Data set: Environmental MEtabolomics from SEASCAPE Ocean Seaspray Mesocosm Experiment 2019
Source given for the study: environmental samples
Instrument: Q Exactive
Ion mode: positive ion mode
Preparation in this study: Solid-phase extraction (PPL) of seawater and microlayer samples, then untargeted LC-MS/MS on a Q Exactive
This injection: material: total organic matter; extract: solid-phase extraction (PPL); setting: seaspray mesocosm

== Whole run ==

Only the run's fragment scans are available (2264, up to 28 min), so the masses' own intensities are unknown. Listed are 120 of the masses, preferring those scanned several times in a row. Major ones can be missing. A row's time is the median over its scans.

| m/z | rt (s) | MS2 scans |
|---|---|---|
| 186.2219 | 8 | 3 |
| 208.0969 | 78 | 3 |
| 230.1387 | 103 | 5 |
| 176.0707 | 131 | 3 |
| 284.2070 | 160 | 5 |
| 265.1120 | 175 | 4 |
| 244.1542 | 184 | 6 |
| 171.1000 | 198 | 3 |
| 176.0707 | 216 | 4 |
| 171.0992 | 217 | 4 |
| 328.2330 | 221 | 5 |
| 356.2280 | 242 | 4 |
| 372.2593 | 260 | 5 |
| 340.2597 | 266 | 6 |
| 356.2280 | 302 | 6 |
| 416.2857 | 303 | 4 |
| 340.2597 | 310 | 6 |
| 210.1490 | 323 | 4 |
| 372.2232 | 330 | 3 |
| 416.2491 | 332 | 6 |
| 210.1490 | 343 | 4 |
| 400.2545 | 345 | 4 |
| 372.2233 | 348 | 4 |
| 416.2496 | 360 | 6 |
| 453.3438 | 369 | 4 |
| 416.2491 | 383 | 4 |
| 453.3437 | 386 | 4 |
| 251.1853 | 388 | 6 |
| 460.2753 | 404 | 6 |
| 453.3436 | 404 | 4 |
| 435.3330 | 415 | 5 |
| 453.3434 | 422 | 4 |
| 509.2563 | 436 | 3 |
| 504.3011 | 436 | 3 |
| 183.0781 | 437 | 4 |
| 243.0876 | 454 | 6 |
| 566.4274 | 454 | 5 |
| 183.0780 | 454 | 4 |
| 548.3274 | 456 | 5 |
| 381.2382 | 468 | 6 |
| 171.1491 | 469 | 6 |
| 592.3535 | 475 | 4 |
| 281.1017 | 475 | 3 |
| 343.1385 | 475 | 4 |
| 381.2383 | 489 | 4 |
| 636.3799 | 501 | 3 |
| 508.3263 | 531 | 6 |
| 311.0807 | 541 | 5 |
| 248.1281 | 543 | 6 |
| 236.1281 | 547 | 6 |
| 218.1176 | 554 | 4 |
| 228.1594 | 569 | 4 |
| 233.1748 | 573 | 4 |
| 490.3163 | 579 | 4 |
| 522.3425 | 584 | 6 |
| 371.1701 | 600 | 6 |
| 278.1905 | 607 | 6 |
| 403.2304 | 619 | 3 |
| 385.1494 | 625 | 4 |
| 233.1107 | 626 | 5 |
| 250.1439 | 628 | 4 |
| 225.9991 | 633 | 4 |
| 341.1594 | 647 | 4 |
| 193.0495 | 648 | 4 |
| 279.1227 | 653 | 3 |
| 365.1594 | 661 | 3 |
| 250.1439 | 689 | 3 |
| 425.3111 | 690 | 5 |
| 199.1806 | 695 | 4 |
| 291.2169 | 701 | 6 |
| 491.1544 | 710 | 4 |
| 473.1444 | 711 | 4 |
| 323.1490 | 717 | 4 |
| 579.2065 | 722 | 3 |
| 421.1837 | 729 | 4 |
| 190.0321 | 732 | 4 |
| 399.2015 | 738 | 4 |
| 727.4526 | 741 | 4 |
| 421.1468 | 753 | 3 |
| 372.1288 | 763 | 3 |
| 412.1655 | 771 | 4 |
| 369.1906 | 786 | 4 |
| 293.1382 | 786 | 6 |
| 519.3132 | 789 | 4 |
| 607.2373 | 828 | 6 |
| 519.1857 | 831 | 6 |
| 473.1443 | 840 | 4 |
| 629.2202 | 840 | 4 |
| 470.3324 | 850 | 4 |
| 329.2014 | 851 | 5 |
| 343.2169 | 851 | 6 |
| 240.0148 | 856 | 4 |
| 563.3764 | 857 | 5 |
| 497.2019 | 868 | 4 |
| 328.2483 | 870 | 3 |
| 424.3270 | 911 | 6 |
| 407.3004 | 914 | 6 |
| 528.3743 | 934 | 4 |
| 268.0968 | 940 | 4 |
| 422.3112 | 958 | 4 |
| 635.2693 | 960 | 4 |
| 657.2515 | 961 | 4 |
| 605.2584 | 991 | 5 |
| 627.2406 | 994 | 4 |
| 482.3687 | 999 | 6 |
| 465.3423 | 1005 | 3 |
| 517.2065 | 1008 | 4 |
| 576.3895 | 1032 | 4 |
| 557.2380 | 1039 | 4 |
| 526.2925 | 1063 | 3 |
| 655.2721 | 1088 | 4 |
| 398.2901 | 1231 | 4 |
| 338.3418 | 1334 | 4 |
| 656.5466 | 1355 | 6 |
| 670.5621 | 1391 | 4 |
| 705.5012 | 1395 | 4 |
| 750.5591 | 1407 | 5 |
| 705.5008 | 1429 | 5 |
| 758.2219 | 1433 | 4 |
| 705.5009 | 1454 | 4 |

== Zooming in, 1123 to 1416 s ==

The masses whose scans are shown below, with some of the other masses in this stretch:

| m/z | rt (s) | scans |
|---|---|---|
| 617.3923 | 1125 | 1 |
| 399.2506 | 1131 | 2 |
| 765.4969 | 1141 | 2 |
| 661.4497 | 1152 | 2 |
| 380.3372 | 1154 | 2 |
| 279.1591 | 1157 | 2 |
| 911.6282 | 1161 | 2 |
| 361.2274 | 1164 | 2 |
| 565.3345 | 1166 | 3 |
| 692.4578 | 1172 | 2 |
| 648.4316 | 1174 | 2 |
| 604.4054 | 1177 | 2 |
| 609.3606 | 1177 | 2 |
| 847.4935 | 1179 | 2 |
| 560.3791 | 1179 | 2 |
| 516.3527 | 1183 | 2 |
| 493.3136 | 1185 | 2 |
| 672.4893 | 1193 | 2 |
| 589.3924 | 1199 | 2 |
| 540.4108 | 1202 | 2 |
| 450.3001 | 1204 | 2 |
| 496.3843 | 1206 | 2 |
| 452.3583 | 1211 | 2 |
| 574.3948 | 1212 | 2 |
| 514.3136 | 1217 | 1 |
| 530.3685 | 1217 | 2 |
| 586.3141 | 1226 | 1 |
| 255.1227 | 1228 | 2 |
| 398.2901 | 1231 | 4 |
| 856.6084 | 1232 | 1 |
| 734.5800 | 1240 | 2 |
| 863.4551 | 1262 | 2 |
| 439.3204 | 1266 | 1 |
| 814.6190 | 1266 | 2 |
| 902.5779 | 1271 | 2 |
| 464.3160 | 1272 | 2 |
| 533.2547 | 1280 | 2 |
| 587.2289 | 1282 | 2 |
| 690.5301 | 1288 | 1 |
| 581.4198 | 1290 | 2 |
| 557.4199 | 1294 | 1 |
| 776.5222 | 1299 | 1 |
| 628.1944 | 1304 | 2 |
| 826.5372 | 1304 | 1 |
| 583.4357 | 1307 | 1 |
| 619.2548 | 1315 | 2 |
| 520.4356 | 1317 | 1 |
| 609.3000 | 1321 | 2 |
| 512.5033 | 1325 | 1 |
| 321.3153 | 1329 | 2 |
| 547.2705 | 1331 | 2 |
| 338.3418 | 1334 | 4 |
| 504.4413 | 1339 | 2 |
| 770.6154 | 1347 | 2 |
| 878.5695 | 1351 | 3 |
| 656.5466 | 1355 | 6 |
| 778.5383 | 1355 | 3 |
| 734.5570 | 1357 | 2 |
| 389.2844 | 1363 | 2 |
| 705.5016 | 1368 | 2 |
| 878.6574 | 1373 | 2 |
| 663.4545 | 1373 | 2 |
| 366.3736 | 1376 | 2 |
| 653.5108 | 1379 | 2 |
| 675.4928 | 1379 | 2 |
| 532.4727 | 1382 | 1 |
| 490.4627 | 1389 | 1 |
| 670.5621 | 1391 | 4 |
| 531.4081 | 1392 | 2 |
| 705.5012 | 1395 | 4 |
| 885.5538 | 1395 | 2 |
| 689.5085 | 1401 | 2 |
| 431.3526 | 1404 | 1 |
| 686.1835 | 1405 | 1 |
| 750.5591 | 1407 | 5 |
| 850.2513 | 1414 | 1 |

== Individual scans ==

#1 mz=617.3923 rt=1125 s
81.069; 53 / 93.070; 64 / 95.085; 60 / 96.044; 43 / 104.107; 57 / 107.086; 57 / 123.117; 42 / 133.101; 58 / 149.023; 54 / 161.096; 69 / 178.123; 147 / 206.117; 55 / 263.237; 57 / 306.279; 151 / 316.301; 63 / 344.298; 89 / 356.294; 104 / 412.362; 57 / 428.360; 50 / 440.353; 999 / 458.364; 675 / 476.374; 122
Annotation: Losses from the precursor: C2H8NO4P to 476.374. Low-mass fragments fit 133.101 C10H13+, 107.086 C8H11+, 104.107 C5H14NO+, 95.085 C7H11+, 93.070 C7H9+, 81.069 C6H9+. Formula: undetermined. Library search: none.

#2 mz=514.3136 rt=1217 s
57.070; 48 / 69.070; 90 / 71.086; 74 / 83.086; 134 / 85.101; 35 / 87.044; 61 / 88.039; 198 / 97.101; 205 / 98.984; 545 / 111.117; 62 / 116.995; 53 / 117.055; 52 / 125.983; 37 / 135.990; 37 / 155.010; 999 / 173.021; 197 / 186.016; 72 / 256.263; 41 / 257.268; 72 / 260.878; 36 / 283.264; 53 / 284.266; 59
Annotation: A weak lead: LPG 17:1, C23H45O9P, [M+NH4]+.
Peaks: 57.070 C4H9+; 69.070 C5H9+; 71.086 C5H11+; 83.086 C6H11+; 87.044 C4H7O2+; 97.101 C7H13+; 98.984 H4O4P+; 111.117 C8H15+; 117.055 C5H9O3+; 155.010 C3H8O5P+; 173.021 C3H10O6P+; 186.016 C3H9NO6P+; 256.263 C16H34NO+; 283.264 C18H35O2+

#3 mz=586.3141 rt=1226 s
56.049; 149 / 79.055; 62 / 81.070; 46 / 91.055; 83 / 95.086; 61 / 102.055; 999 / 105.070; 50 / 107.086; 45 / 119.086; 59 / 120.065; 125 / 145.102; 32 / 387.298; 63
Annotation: Tentative formulas, best first: C29H49NO9P+, score 0.59. The first would be C29H48NO9P as [M+H]+. Under C29H49NO9P+: assigned ions: 120.065 C4H10NO3+, 119.086 C9H11+, 107.086 C8H11+, 105.070 C8H9+, 102.055 C4H8NO2+, 95.086 C7H11+, 91.055 C7H7+, 81.070 C6H9+, 79.055 C6H7+, 56.049 C3H6N+. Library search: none.

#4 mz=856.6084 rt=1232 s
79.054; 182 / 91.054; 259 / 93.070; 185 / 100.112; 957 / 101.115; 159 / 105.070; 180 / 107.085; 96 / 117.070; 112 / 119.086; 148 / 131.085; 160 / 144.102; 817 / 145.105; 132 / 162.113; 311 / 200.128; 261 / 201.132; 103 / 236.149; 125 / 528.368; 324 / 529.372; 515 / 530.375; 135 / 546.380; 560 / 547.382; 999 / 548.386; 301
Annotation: Fragments are those of a DGTS or DGTA betaine lipid. Mass fits DGTS 44:12, C54H81NO7, as [M+H]+. Sum composition; the individual chains are not resolved.
Peaks: 79.054 C6H7+; 91.054 C7H7+; 93.070 C7H9+; 100.112 C6H14N+; 105.070 C8H9+; 107.085 C8H11+; 117.070 C9H9+; 119.086 C9H11+; 131.085 C10H11+; 144.102 C7H14NO2+; 162.113 C7H16NO3+; 200.128 C10H18NO3+; 236.149 C10H22NO5+; 528.368 C32H50NO5+; 546.380 C32H52NO6+; 547.382 C39H49NO+•

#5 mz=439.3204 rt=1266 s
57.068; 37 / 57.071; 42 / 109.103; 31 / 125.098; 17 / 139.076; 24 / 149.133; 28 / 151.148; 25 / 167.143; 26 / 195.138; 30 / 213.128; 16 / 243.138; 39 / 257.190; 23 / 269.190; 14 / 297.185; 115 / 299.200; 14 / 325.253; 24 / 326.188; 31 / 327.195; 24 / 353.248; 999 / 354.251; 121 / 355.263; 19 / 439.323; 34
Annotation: Ion formula C29H43O3+; adduct and structure open.
Peaks: 297.185 C20H25O2+ (C9H18O lost); 353.248 C24H33O2+ (C5H10O lost); 439.323 precursor

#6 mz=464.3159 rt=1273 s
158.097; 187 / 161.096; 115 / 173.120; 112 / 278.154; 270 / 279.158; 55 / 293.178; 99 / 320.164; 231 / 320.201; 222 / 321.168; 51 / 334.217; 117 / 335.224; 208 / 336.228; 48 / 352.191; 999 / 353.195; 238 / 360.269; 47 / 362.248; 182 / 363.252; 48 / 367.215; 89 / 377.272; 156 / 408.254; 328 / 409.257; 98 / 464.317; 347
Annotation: Ion formula C30H42NO3+; adduct and structure open.
Peaks: 158.097 C11H12N+; 161.096 C11H13O+; 173.120 C12H15N+•; 278.154 C19H20NO+ (C11H22O2 lost); 320.164 C21H22NO2+ (C9H20O lost); 320.201 C22H26NO+ (C8H16O2 lost); 334.217 C23H28NO+ (C7H14O2 lost); 335.224 C23H29NO+•; 352.191 C22H26NO3+ (C8H16 lost); 360.269 C26H34N+ (C4H8O3 lost); 362.248 C25H32NO+ (C5H10O2 lost); 377.272 C26H35NO+•; 408.254 C26H34NO3+ (C4H8 lost); 464.317 precursor

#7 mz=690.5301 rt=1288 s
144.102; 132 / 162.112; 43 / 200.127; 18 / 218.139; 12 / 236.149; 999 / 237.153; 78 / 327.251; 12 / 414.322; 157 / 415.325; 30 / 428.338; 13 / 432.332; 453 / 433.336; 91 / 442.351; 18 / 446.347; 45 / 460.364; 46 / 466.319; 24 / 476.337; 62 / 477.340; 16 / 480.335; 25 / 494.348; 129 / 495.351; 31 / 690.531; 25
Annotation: DGTS 31:4, C41H71NO7, [M+H]+; DGTS or DGTA betaine lipid by its class-specific fragments. Sum composition; the individual chains are not resolved.
Peaks: 144.102 C7H14NO2+; 162.112 C7H16NO3+; 236.149 C10H22NO5+; 414.322 C23H44NO5+; 432.332 C23H46NO6+; 446.347 C24H48NO6+; 460.364 C25H50NO6+; 476.337 C28H46NO5+; 494.348 C28H48NO6+ (C13H24O lost); 690.531 precursor

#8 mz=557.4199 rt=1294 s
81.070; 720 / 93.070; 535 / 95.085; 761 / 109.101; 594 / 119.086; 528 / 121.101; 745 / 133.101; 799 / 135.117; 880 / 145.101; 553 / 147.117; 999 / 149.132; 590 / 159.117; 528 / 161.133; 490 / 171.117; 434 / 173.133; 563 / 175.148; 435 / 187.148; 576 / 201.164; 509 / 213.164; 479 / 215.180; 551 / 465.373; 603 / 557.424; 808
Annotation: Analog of 3-O-Acetyl-16alpha-hydroxytrametenolic acid (CC(=O)OC1CCC2(C)C3=C(CCC2C1(C)C)C1(C)CC(O)C(C(CCC=C(C)C)C(=O)O)C1(C)CC3); mass difference +42.0470, +C3H6. Formula C35H56O5, [M+H]+. The formula is firmer than the structure.
Peaks: 81.070 C6H9+; 93.070 C7H9+; 95.085 C7H11+; 109.101 C8H13+; 119.086 C9H11+; 121.101 C9H13+; 133.101 C10H13+; 135.117 C10H15+; 145.101 C11H13+; 147.117 C11H15+; 149.132 C11H17+; 159.117 C12H15+; 161.133 C12H17+; 171.117 C13H15+; 173.133 C13H17+; 175.148 C13H19+; 187.148 C14H19+; 201.164 C15H21+; 213.164 C16H21+; 215.180 C16H23+; 557.424 precursor

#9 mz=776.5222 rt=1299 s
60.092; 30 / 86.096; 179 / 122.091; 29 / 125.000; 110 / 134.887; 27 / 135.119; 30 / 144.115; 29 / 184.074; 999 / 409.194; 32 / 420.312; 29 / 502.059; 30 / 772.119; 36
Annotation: [M+H]+ of PC 36:7, C44H74NO8P (rule-based lipid annotation).
Peaks: 86.096 C5H12N+; 125.000 C2H6O4P+; 184.074 C5H15NO4P+

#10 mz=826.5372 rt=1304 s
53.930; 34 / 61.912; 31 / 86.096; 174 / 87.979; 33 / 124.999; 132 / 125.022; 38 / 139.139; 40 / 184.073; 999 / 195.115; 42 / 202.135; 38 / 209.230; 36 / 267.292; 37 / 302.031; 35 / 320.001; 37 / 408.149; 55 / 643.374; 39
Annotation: Lipid: PC 40:10 (C48H76NO8P, [M+H]+).
Peaks: 86.096 C5H12N+; 124.999 C2H6O4P+; 184.073 C5H15NO4P+

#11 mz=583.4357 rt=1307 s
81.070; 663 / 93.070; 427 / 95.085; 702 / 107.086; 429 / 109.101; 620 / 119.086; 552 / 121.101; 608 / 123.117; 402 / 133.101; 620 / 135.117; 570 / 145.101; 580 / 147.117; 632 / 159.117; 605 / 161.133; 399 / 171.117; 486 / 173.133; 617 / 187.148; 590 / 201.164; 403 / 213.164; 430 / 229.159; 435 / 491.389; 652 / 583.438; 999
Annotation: The ion is best explained as C37H59O5+.
Peaks: 81.070 C6H9+; 93.070 C7H9+; 95.085 C7H11+; 107.086 C8H11+; 109.101 C8H13+; 119.086 C9H11+; 121.101 C9H13+; 123.117 C9H15+; 133.101 C10H13+; 135.117 C10H15+; 145.101 C11H13+; 147.117 C11H15+; 159.117 C12H15+; 161.133 C12H17+; 171.117 C13H15+; 173.133 C13H17+; 187.148 C14H19+; 201.164 C15H21+; 213.164 C16H21+; 229.159 C16H21O+; 491.389 C34H51O2+ (C3H8O3 lost); 583.438 precursor

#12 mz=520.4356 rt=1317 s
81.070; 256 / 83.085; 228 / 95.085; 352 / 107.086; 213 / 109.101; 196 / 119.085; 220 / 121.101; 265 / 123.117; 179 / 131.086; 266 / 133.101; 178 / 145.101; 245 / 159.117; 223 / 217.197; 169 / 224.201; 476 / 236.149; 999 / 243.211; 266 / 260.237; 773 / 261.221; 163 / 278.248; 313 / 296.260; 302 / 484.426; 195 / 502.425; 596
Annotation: Tentative composition C32H58NO4+.
Peaks: 81.070 C6H9+; 83.085 C6H11+; 95.085 C7H11+; 107.086 C8H11+; 109.101 C8H13+; 119.085 C9H11+; 121.101 C9H13+; 123.117 C9H15+; 131.086 C10H11+; 133.101 C10H13+; 145.101 C11H13+; 159.117 C12H15+; 224.201 C14H26NO+; 243.211 C18H27+; 260.237 C18H30N+; 261.221 C18H29O+; 278.248 C18H32NO+; 502.425 C32H56NO3+ (H2O lost)

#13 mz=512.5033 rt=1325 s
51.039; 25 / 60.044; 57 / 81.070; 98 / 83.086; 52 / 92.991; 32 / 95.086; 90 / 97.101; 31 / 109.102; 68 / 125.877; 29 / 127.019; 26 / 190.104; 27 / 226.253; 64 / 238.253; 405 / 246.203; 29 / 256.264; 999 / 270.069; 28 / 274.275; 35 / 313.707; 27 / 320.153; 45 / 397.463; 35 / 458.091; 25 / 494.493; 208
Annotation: Likely formula C32H65NO3 ([M+H]+, ion C32H66NO3+). Likely class: Sphingolipids.
Peaks: 60.044 C2H6NO+; 81.070 C6H9+; 83.086 C6H11+; 95.086 C7H11+; 109.102 C8H13+; 226.253 C15H32N+; 238.253 C16H32N+; 256.264 C16H34NO+; 494.493 C32H64NO2+ (H2O lost)

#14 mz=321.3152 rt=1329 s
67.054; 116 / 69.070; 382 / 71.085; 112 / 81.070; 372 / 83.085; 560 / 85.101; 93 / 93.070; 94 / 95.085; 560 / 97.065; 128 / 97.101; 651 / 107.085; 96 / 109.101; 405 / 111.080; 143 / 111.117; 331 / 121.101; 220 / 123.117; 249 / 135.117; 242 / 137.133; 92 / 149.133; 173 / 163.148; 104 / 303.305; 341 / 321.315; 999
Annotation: Ion formula C22H41O+; adduct and structure open.
Peaks: 67.054 C5H7+; 69.070 C5H9+; 71.085 C5H11+; 81.070 C6H9+; 83.085 C6H11+; 85.101 C6H13+; 93.070 C7H9+; 95.085 C7H11+; 97.065 C6H9O+; 97.101 C7H13+; 107.085 C8H11+; 109.101 C8H13+; 111.080 C7H11O+; 111.117 C8H15+; 121.101 C9H13+; 123.117 C9H15+ (C13H26O lost); 135.117 C10H15+ (C12H26O lost); 137.133 C10H17+ (C12H24O lost); 149.133 C11H17+ (C11H24O lost); 163.148 C12H19+ (C10H22O lost); 303.305 C22H39+ (H2O lost); 321.315 precursor

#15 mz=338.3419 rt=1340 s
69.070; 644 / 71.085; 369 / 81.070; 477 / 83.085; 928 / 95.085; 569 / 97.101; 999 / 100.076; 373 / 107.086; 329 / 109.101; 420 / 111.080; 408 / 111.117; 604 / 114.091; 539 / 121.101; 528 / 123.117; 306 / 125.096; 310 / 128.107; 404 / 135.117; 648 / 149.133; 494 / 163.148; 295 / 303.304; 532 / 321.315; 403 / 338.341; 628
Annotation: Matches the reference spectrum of FA 22:1 amide: C22H43NO, ion [M+H]+. The chain is known only by its carbons and double bonds.
Peaks: 69.070 C5H9+; 71.085 C5H11+; 81.070 C6H9+; 83.085 C6H11+; 95.085 C7H11+; 97.101 C7H13+; 100.076 C5H10NO+; 107.086 C8H11+; 109.101 C8H13+; 111.080 C7H11O+; 111.117 C8H15+; 114.091 C6H12NO+; 121.101 C9H13+; 123.117 C9H15+; 125.096 C8H13O+; 128.107 C7H14NO+; 135.117 C10H15+; 149.133 C11H17+; 163.148 C12H19+; 303.304 C22H39+ (H2O + NH3 lost); 321.315 C22H41O+ (NH3 lost); 338.341 precursor

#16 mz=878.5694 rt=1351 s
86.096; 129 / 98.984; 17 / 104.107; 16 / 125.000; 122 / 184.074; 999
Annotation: Fragments are those of a phosphatidylcholine. Mass fits PC 44:12, C52H80NO8P, as [M+H]+. Only the total of carbons and double bonds is known.
Peaks: 86.096 C5H12N+; 125.000 C2H6O4P+; 184.074 C5H15NO4P+

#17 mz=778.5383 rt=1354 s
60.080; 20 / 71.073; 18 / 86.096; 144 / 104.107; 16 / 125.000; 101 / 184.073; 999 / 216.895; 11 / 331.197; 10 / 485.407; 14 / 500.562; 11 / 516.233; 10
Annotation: phosphatidylcholine; PC 36:6; C44H76NO8P; [M+H]+.
Peaks: 86.096 C5H12N+; 125.000 C2H6O4P+; 184.073 C5H15NO4P+

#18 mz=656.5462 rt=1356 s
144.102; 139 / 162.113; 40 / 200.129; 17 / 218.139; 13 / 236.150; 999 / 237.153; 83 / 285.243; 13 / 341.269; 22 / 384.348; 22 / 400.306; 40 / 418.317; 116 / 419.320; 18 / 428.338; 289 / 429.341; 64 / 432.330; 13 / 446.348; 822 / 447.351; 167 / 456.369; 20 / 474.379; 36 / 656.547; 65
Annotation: Fragments are those of a DGTS or DGTA betaine lipid. Mass fits DGTS 28:0, C38H73NO7, as [M+H]+.
Peaks: 144.102 C7H14NO2+; 162.113 C7H16NO3+; 236.150 C10H22NO5+; 400.306 C22H42NO5+; 418.317 C22H44NO6+; 428.338 C24H46NO5+; 446.348 C24H48NO6+; 656.547 precursor

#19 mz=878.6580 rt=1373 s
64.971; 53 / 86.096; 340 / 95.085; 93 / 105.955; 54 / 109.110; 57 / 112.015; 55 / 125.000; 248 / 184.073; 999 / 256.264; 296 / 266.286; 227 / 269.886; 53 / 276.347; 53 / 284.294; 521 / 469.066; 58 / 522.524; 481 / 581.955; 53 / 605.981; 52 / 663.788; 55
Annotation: Low-mass fragments fit 95.085 C7H11+, 86.096 C5H12N+. Formula: undetermined. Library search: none.

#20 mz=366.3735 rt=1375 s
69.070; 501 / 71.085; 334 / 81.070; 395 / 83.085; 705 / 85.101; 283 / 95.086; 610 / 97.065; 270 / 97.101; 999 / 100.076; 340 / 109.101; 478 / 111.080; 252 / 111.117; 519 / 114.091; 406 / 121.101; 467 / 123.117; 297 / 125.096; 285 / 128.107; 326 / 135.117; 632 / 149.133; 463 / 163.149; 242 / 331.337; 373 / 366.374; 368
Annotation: Likely the lipid FA 24:1 amide (C24H47NO, [M+H]+).
Peaks: 69.070 C5H9+; 71.085 C5H11+; 81.070 C6H9+; 83.085 C6H11+; 85.101 C6H13+; 95.086 C7H11+; 97.065 C6H9O+; 97.101 C7H13+; 100.076 C5H10NO+; 109.101 C8H13+; 111.080 C7H11O+; 111.117 C8H15+; 114.091 C6H12NO+; 121.101 C9H13+; 123.117 C9H15+; 125.096 C8H13O+; 128.107 C7H14NO+; 135.117 C10H15+; 149.133 C11H17+; 163.149 C12H19+; 331.337 C24H43+ (H2O + NH3 lost); 366.374 precursor

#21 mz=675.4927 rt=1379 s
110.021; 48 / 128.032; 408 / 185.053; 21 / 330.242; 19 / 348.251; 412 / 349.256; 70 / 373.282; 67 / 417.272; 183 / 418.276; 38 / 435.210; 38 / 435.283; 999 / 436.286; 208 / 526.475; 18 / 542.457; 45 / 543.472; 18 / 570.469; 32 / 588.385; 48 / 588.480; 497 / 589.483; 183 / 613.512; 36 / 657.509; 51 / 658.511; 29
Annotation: Likely formula C37H68N2O7 ([M+Na]+, ion C37H68N2NaO7+).
Chance of each structure for C37H68N2O7 [M+Na]+: CC(C)CCCCCCCC=CCCC(=O)OC(CCCCCCCCCCCC(C)C)CC(=O)NCC(=O)NC(CO)C(=O)O: 0.45; CCCCCC=CCCCCCCCC(=O)OC(CCCCCCCC)CCCCCCCC(=O)NCC(=O)NC(CO)C(=O)O: 0.10; CCCCCC=CCCCCCCCC(=O)OC(CCCCCCC)CCCCCCCCC(=O)NCC(=O)NC(CO)C(=O)O (in silico): 0.03; not listed: 0.42
Peaks: 110.021 C3H5NNaO2+; 128.032 C3H7NNaO3+; 348.251 C19H35NNaO3+; 373.282 C21H38N2NaO2+; 417.272 C22H38N2NaO4+; 435.283 C22H40N2NaO5+; 542.457 C35H60NO3+

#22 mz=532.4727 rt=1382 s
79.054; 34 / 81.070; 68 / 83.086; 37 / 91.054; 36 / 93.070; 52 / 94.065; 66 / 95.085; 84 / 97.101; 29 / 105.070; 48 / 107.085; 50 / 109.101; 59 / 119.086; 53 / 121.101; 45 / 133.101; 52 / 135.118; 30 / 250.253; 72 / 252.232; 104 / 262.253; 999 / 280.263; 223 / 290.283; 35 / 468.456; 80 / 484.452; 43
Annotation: A weak lead: Cer 34:4;O2, C34H61NO3, [M+H]+.
Peaks: 81.070 C6H9+; 93.070 C7H9+; 94.065 C6H8N+; 95.085 C7H11+; 105.070 C8H9+; 107.085 C8H11+; 109.101 C8H13+; 119.086 C9H11+; 121.101 C9H13+; 133.101 C10H13+; 250.253 C17H32N+; 252.232 C16H30NO+; 262.253 C18H32N+; 280.263 C18H34NO+; 468.456 C33H58N+ (CH2O2 + H2O lost); 484.452 C33H58NO+ (CH4O2 lost)

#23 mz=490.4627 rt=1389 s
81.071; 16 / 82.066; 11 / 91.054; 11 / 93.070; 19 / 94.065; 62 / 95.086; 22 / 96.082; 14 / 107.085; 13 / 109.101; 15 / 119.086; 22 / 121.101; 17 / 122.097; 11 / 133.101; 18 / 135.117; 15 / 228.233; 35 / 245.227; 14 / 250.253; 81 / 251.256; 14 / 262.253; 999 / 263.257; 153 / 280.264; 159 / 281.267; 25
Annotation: A weak lead: Cer 32:2;O2, C32H61NO3, [M+H-H2O]+.
Peaks: 94.065 C6H8N+; 250.253 C17H32N+; 262.253 C18H32N+; 280.264 C18H34NO+

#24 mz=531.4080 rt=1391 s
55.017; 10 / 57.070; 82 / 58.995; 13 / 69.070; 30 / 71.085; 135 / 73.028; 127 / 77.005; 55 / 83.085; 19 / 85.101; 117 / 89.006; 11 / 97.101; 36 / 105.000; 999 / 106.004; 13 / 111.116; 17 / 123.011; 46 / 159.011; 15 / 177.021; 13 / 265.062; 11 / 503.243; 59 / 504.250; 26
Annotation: [M+H]+ of C30H58O5S; probably CCCCCCCCCCCCOC(=O)CCSCCC(=O)OCCCCCCC(O)CCCCC or a near isomer.
Peaks: 57.070 C4H9+; 71.085 C5H11+; 73.028 C3H5O2+; 77.005 C2H5OS+; 85.101 C6H13+; 105.000 C3H5O2S+; 123.011 C3H7O3S+

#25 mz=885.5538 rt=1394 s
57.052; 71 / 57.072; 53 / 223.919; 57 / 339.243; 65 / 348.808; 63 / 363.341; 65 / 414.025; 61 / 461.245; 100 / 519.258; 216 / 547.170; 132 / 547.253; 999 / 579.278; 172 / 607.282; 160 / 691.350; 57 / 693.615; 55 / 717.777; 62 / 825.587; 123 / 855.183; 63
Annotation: Tentative composition C55H73N4O6+. This scan alone may not settle the call.

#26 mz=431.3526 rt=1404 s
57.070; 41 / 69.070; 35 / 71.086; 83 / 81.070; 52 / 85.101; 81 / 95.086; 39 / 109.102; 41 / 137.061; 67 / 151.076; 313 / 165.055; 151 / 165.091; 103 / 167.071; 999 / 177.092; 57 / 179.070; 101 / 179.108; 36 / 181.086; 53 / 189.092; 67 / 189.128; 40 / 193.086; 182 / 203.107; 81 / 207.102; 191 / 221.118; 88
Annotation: Likely formula C28H46O3 ([M+H]+, ion C28H47O3+).
Chance of each structure for C28H46O3 [M+H]+: CC(=CCC1=C(O)C(C)=C(C)C(=O)C1=O)CCCC(C)CCCC(C)CCCC(C)C: 0.25; CC1=C(C)C2=C(CCC(C)(CCCC(C)CCCC(C)CCCC(C)C)O2)C(=O)C1=O: 0.19; 2-hexadecyl-2,7,8-trimethyl-3,4-dihydrochromene-5,6-dione, CCCCCCCCCCCCCCCCC1(C)CCC2=C(O1)C(C)=C(C)C(=O)C2=O: 0.03; not listed: 0.53
Peaks: 57.070 C4H9+; 71.086 C5H11+; 81.070 C6H9+; 85.101 C6H13+; 109.102 C8H13+; 137.061 C8H9O2+; 151.076 C9H11O2+; 165.055 C9H9O3+; 165.091 C10H13O2+; 167.071 C9H11O3+; 179.070 C10H11O3+; 181.086 C10H13O3+; 189.092 C12H13O2+; 193.086 C11H13O3+; 203.107 C13H15O2+; 207.102 C12H15O3+; 221.118 C13H17O3+

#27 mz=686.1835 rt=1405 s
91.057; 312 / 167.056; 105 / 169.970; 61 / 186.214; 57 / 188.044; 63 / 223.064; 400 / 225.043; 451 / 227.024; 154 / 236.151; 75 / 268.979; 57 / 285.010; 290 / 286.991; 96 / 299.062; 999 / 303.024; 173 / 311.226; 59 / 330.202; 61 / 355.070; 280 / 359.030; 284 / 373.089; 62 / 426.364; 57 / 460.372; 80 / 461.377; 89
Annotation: Likely siloxane background ion.

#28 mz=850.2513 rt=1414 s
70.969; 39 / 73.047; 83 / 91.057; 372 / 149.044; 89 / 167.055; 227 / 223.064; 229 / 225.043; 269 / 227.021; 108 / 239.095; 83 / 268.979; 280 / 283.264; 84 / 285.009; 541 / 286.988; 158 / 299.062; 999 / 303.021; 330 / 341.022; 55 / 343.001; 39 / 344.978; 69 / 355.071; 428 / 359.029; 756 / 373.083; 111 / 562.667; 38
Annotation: Likely siloxane background ion.

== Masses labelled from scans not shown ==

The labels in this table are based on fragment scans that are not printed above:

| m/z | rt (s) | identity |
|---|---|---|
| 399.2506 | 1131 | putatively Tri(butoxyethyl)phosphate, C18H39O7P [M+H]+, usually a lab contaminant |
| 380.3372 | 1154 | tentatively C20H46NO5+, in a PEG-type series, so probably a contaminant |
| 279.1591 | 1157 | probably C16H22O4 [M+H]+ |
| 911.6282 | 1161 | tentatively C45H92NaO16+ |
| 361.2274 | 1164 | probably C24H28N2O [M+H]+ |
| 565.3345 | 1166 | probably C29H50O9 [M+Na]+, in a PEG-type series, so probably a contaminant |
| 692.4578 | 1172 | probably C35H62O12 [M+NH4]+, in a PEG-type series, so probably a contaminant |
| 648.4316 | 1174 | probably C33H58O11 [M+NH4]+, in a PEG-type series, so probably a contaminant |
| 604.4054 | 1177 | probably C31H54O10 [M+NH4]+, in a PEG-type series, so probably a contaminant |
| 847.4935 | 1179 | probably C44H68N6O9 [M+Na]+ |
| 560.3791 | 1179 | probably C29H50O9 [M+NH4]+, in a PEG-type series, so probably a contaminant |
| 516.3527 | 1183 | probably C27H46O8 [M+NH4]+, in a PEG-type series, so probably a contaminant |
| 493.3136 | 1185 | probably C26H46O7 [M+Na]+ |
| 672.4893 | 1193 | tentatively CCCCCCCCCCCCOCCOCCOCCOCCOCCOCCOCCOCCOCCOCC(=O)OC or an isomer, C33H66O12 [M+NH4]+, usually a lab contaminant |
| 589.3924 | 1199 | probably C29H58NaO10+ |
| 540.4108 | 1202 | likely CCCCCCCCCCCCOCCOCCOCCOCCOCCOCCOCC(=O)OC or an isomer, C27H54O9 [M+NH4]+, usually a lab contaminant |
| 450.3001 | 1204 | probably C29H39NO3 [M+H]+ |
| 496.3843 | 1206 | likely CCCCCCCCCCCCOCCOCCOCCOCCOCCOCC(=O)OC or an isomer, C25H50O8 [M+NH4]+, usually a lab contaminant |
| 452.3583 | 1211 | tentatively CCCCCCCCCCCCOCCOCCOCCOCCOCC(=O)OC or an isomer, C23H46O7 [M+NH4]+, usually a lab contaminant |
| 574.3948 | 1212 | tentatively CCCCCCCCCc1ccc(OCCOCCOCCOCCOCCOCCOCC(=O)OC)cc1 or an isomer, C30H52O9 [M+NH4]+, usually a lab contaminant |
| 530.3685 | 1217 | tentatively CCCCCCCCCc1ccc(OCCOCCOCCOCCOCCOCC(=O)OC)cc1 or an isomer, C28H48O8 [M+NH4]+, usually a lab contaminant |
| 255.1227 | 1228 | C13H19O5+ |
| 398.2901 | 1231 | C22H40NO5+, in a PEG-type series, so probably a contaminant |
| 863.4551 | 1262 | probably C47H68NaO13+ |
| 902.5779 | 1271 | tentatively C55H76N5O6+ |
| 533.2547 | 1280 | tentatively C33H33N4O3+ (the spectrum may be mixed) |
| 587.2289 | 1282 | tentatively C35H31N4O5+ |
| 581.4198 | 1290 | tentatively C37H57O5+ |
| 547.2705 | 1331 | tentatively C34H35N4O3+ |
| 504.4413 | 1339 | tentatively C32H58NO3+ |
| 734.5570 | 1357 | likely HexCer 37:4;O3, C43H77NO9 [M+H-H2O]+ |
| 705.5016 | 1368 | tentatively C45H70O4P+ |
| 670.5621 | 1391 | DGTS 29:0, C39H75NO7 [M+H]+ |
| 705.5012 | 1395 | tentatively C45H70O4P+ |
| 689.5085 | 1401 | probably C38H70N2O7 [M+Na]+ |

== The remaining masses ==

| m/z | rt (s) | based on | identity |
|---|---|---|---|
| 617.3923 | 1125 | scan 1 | not assigned |
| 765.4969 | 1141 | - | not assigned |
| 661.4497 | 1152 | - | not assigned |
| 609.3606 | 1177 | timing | probably [M+Na]+ of the molecule that gives 604.4054 (C31H54O10), in a PEG-type series, so probably a contaminant |
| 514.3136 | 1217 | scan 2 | tentatively LPG 17:1, C23H45O9P [M+NH4]+ |
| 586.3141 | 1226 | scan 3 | not assigned |
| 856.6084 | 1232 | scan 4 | DGTS 44:12, C54H81NO7 [M+H]+ |
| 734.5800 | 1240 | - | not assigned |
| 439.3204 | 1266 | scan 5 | C29H43O3+ |
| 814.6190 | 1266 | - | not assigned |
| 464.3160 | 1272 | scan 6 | C30H42NO3+ |
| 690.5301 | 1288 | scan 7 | DGTS 31:4, C41H71NO7 [M+H]+ |
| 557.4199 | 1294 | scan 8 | probably C35H56O5 [M+H]+ |
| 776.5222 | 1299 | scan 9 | PC 36:7, C44H74NO8P [M+H]+ |
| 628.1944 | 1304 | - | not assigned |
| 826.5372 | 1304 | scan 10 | PC 40:10, C48H76NO8P [M+H]+ |
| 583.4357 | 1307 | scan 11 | C37H59O5+ |
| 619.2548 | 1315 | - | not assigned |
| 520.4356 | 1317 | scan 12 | tentatively C32H58NO4+ |
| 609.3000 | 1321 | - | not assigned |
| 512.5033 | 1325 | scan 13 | probably C32H65NO3 [M+H]+ |
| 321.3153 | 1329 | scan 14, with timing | probably [M+H-NH3]+ of the molecule that gives 338.3418 (putatively FA 22:1 amide), usually a lab contaminant |
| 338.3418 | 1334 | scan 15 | putatively FA 22:1 amide, C22H43NO [M+H]+, usually a lab contaminant |
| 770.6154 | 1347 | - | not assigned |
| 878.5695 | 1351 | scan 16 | PC 44:12, C52H80NO8P [M+H]+ |
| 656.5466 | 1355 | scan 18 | DGTS 28:0, C38H73NO7 [M+H]+ |
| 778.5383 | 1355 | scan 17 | PC 36:6, C44H76NO8P [M+H]+ |
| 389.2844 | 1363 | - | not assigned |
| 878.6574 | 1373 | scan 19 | not assigned |
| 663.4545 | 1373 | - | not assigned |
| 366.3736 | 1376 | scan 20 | likely FA 24:1 amide, C24H47NO [M+H]+, usually a lab contaminant |
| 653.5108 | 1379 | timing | probably [M+H]+ of the molecule that gives 675.4928 (C37H68N2O7) |
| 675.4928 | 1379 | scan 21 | probably C37H68N2O7 [M+Na]+ |
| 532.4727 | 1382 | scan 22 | tentatively Cer 34:4;O2, C34H61NO3 [M+H]+ |
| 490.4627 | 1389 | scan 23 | tentatively Cer 32:2;O2, C32H61NO3 [M+H-H2O]+ |
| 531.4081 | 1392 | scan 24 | likely CCCCCCCCCCCCOC(=O)CCSCCC(=O)OCCCCCCC(O)CCCCC or an isomer, C30H58O5S [M+H]+, usually a lab contaminant |
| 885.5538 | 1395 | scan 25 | tentatively C55H73N4O6+ |
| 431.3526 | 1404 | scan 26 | probably C28H46O3 [M+H]+ |
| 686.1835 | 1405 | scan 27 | probably a siloxane background ion |
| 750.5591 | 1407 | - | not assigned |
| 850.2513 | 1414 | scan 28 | probably a siloxane background ion |

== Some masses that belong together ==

- At 1177 s, 2 masses probably come from one molecule, C31H54O10, in a PEG-type series, so probably a contaminant: 604.4054 [M+NH4]+ and 609.3606 [M+Na]+.
- At 1334 s, 2 masses probably come from one molecule, putatively FA 22:1 amide (C22H43NO), usually a lab contaminant: 338.3418 [M+H]+ and 321.3153 [M+H-NH3]+.
- At 1379 s, 2 masses probably come from one molecule, C37H68N2O7: 675.4928 [M+Na]+ and 653.5108 [M+H]+.